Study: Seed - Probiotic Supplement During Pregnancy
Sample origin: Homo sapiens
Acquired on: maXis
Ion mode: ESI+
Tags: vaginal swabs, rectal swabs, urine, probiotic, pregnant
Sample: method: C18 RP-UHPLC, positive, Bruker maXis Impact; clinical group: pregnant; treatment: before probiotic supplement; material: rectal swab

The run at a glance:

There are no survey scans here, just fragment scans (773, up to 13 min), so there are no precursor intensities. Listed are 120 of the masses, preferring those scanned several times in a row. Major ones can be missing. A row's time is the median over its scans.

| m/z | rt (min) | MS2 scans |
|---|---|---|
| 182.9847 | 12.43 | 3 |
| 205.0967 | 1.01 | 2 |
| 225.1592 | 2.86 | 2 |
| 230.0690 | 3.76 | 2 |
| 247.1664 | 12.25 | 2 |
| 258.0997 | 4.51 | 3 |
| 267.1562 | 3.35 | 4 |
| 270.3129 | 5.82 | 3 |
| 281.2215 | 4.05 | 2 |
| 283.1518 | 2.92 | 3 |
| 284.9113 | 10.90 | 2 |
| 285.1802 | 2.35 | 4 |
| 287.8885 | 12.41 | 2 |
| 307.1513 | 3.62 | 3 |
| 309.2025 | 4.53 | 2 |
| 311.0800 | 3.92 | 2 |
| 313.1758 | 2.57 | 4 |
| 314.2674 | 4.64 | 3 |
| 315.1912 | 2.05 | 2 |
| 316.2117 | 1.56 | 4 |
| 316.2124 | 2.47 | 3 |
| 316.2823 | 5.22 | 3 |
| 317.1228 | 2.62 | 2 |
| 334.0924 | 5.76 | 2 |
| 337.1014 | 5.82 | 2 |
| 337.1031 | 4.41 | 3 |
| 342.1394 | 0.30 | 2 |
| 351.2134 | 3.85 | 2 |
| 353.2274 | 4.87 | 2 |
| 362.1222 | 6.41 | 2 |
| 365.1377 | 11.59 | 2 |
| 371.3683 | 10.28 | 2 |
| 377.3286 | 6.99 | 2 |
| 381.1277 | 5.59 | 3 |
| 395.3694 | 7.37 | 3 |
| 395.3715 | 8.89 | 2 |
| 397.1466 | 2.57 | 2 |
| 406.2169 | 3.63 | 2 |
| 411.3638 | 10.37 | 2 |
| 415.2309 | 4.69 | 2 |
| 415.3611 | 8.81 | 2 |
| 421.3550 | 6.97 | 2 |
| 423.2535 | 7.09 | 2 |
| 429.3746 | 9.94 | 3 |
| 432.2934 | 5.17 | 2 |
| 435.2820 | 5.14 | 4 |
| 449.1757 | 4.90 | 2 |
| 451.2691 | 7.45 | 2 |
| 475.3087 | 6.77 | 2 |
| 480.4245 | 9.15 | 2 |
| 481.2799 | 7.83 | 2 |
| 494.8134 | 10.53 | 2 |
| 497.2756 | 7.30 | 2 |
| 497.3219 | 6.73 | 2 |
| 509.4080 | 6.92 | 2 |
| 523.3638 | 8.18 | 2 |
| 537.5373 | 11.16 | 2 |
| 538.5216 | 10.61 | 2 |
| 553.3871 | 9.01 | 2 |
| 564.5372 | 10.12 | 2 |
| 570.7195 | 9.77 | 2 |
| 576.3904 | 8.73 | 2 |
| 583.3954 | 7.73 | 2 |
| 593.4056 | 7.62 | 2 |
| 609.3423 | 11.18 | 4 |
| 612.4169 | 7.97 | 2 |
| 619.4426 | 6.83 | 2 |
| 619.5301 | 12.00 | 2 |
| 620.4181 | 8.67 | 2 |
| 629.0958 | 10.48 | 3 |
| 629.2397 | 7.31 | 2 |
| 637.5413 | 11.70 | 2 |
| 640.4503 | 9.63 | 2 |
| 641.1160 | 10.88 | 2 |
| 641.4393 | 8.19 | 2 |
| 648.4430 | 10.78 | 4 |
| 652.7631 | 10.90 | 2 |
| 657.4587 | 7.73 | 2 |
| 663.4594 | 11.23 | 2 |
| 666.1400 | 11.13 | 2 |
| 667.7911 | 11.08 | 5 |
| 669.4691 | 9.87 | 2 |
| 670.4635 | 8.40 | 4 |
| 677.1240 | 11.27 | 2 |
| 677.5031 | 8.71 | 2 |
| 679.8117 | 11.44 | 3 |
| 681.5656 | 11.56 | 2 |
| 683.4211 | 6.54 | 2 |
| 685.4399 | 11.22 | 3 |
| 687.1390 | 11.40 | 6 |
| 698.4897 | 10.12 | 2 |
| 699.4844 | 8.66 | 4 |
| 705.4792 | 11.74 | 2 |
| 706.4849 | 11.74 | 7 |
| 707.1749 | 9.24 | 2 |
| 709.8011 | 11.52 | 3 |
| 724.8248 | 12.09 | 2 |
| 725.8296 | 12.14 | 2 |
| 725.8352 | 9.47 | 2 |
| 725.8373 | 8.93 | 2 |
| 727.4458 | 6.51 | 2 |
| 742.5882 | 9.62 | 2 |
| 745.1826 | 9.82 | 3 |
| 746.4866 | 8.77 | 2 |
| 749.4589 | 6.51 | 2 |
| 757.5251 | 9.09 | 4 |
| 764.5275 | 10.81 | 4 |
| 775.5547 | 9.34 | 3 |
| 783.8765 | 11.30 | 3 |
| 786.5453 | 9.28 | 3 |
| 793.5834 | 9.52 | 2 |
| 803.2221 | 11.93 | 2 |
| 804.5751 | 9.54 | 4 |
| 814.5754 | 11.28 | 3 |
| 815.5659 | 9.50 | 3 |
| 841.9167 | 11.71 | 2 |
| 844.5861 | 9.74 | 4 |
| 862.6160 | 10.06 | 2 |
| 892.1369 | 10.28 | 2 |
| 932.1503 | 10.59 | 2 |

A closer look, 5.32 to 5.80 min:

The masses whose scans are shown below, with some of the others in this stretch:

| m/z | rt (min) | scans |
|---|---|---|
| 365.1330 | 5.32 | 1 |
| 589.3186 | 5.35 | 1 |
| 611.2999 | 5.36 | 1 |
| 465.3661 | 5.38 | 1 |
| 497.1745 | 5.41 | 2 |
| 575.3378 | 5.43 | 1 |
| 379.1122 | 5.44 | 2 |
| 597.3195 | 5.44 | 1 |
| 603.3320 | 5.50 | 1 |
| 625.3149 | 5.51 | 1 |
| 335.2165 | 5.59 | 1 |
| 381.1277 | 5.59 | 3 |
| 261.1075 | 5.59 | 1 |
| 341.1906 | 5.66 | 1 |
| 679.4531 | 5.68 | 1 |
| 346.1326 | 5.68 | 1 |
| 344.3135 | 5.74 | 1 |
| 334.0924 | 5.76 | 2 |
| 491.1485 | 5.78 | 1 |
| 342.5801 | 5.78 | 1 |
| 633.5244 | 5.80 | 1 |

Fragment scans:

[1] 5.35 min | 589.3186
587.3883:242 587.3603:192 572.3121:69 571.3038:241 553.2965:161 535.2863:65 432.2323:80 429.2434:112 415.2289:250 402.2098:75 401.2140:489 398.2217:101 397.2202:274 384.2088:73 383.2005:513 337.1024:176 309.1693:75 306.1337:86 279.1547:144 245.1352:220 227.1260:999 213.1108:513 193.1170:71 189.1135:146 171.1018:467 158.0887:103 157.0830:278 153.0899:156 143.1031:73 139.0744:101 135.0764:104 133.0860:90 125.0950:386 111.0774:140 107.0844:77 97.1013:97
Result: Best ion formula, uncertain: C29H49O12+.
Assigned peaks:
- 97.1013 C7H13+
- 107.0844 C8H11+
- 125.0950 C8H13O+
- 133.0860 C6H13O3+
- 139.0744 C8H11O2+
- 153.0899 C9H13O2+
- 171.1018 C9H15O3+
- 189.1135 C9H17O4+
- 213.1108 C11H17O4+
- 227.1260 C12H19O4+
- 245.1352 C19H17+
- 309.1693 C17H25O5+
- 397.2202 C21H33O7+
- 401.2140 C20H33O8+
- 415.2289 C21H35O8+
- 429.2434 C22H37O8+
- 535.2863 C29H43O9+ (loss of 3 H2O)
- 553.2965 C29H45O10+ (loss of 2 H2O)

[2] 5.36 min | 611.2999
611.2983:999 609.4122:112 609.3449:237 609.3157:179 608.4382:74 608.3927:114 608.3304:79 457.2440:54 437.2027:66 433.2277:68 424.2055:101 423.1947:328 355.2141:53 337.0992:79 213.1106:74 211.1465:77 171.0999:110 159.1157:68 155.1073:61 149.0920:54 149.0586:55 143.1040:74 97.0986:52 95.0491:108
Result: Best ion formula, uncertain: C29H48NaO12+.
Assigned peaks:
- 95.0491 C6H7O+
- 149.0920 C8H14NaO+
- 155.1073 C9H15O2+
- 355.2141 C19H31O6+
- 423.1947 C20H32NaO8+
- 433.2277 C17H37O12+
- 611.2983 C29H48NaO12+ (precursor)

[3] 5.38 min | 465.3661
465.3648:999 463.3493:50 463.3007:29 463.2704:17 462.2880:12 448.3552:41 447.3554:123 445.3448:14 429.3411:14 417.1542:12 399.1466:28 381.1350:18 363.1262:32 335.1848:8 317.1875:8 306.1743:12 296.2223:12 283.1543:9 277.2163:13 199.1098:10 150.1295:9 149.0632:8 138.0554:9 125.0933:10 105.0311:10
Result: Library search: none. Formula: undetermined. Mass differences fit H2O to 447.3554, 2 H2O to 429.3411. Fragments with one fitting formula: 150.1295 C10H16N+.

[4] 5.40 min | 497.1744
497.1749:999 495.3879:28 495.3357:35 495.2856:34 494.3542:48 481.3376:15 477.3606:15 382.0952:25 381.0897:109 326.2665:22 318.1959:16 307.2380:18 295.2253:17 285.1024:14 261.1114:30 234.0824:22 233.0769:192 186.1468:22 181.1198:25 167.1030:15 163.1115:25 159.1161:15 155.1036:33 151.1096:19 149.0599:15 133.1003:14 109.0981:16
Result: The ion is C25H30NaO9+. This scan alone may not settle the call.

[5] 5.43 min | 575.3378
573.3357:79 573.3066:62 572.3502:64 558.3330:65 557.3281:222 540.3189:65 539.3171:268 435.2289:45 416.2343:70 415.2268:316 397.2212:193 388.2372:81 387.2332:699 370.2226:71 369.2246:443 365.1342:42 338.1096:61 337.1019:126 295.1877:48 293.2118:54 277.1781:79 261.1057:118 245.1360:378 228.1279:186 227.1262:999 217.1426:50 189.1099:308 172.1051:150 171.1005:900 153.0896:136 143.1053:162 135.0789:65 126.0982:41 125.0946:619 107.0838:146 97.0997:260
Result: Ion C29H51O11+, likely [M+H]+ of C29H50O11; structure open. This scan alone may not settle the call.
Assigned peaks:
- 97.0997 C7H13+
- 107.0838 C8H11+
- 125.0946 C8H13O+
- 135.0789 C9H11O+
- 143.1053 C8H15O2+
- 153.0896 C9H13O2+
- 171.1005 C9H15O3+
- 189.1099 C9H17O4+
- 217.1426 C11H21O4+
- 227.1262 C12H19O4+
- 245.1360 C12H21O5+
- 277.1781 C17H25O3+
- 293.2118 C18H29O3+
- 295.1877 C17H27O4+
- 369.2246 C20H33O6+
- 387.2332 C20H35O7+
- 397.2212 C21H33O7+
- 539.3171 C29H47O9+ (loss of 2 H2O)
- 557.3281 C29H49O10+ (loss of H2O)

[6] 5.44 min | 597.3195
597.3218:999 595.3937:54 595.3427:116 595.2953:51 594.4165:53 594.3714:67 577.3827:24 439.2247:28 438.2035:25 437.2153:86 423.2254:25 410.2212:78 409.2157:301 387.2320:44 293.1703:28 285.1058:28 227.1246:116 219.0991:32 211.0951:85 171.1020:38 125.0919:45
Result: Elutes with scan 5, and the two masses fit one molecule, C29H50O11, as [M+H]+ there and [M+Na]+ here. That would make the ion C29H50NaO11+.
Assigned peaks:
- 125.0919 C6H14NaO+
- 171.1020 C9H15O3+
- 227.1246 C10H20NaO4+
- 293.1703 C15H26NaO4+
- 387.2320 C18H36NaO7+
- 409.2157 C20H34NaO7+
- 423.2254 C19H35O10+
- 437.2153 C21H34NaO8+
- 597.3218 C29H50NaO11+ (precursor)

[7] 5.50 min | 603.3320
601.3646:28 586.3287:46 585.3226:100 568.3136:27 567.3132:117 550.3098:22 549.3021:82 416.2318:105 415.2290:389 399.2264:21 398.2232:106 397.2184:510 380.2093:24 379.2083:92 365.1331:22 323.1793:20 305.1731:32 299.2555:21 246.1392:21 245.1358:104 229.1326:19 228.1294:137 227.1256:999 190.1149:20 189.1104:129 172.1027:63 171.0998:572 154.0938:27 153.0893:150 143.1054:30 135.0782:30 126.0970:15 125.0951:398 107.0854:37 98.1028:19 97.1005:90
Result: Best ion formula, uncertain: C30H51O12+.
Assigned peaks:
- 97.1005 C7H13+
- 125.0951 C8H13O+
- 153.0893 C9H13O2+
- 171.0998 C9H15O3+
- 189.1104 C9H17O4+
- 227.1256 C12H19O4+
- 245.1358 C12H21O5+
- 379.2083 C21H31O6+
- 397.2184 C21H33O7+
- 415.2290 C21H35O8+
- 549.3021 C30H45O9+ (loss of 3 H2O)
- 567.3132 C30H47O10+ (loss of 2 H2O)
- 585.3226 C30H49O11+ (loss of H2O)

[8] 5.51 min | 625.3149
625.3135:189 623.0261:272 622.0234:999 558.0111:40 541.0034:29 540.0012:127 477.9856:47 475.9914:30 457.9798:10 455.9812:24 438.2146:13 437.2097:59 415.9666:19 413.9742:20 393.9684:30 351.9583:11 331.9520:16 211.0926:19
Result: Best ion formula, uncertain: C30H50NaO12+. This ion alone may not settle the call. Much of the strong signal is not assigned to this ion.

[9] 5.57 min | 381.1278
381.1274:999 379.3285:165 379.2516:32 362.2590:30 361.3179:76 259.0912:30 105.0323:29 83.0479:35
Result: Best ion formula, uncertain: C20H22NaO6+. This scan alone may not settle the call.

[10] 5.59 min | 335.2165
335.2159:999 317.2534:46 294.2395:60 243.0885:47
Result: Best ion formula, uncertain: C18H32NaO4+. This scan alone may not settle the call.

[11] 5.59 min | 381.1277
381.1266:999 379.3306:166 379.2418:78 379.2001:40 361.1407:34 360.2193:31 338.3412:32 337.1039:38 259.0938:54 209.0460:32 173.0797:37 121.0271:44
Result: Best ion formula, uncertain: C20H22NaO6+. This scan alone may not settle the call.

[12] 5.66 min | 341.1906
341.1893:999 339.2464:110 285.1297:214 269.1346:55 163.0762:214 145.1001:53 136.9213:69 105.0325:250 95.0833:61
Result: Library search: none. Tentative formulas, best first: C17H29N2O3S+, score 0.24. Mass differences fit C4H8 to 285.1297.

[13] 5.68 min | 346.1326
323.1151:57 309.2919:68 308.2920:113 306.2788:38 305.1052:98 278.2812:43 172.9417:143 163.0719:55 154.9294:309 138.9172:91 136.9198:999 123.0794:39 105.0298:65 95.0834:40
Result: Best ion formula, uncertain: C18H20NO6+. This ion alone may not settle the call. Much of the strong signal is not assigned to this ion.

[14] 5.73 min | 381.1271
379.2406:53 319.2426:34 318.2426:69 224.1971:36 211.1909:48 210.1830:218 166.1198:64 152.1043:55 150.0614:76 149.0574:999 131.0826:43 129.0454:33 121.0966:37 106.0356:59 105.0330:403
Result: Likely Triethylene glycol dibenzoate, O=C(OCCOCCOCCOC(=O)c1ccccc1)c1ccccc1 (C20H22O6, [M+Na]+). Class: Benzene and substituted derivatives. This scan alone may not settle the call.
Assigned peaks:
- 105.0330 C7H5O+ benzoyl
- 149.0574 C7H10NaO2+
Candidates for C20H22O6 [M+Na]+, with the chance of each:
- Triethylene glycol dibenzoate, O=C(OCCOCCOCCOC(=O)c1ccccc1)c1ccccc1, p=0.80
- not listed, p=0.20

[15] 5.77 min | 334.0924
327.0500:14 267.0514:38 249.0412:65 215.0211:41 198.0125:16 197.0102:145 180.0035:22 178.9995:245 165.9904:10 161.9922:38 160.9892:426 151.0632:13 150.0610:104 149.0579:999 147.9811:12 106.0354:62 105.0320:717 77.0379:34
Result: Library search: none. Formula: undetermined.

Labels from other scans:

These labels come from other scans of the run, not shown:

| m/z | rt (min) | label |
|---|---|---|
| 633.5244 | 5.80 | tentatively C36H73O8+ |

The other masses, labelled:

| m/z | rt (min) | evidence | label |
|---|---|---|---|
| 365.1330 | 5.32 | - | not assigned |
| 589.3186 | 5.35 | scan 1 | tentatively C29H49O12+ |
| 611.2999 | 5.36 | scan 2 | tentatively C29H48NaO12+ |
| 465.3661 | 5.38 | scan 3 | not assigned |
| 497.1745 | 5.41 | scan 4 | probably C25H30NaO9+ |
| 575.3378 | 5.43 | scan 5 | probably C29H50O11 [M+H]+ |
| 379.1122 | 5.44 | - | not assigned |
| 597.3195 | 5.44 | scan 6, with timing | probably [M+Na]+ of the molecule that gives 575.3378 (C29H50O11) |
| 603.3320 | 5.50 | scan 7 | tentatively C30H51O12+ |
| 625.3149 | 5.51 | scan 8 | tentatively C30H50NaO12+ (the spectrum may be mixed) |
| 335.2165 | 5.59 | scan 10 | tentatively C18H32NaO4+ |
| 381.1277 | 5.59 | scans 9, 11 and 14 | likely Triethylene glycol dibenzoate, C20H22O6 [M+Na]+, usually a lab contaminant |
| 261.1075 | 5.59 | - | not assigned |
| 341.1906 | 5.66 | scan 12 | not assigned |
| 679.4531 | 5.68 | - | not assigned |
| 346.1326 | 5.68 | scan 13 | tentatively C18H20NO6+ (the spectrum may be mixed) |
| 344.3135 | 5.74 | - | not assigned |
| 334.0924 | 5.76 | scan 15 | not assigned |
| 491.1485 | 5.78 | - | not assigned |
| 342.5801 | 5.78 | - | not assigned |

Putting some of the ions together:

- At 5.43 min, 2 masses probably come from one molecule, C29H50O11: 575.3378 [M+H]+ and 597.3195 [M+Na]+.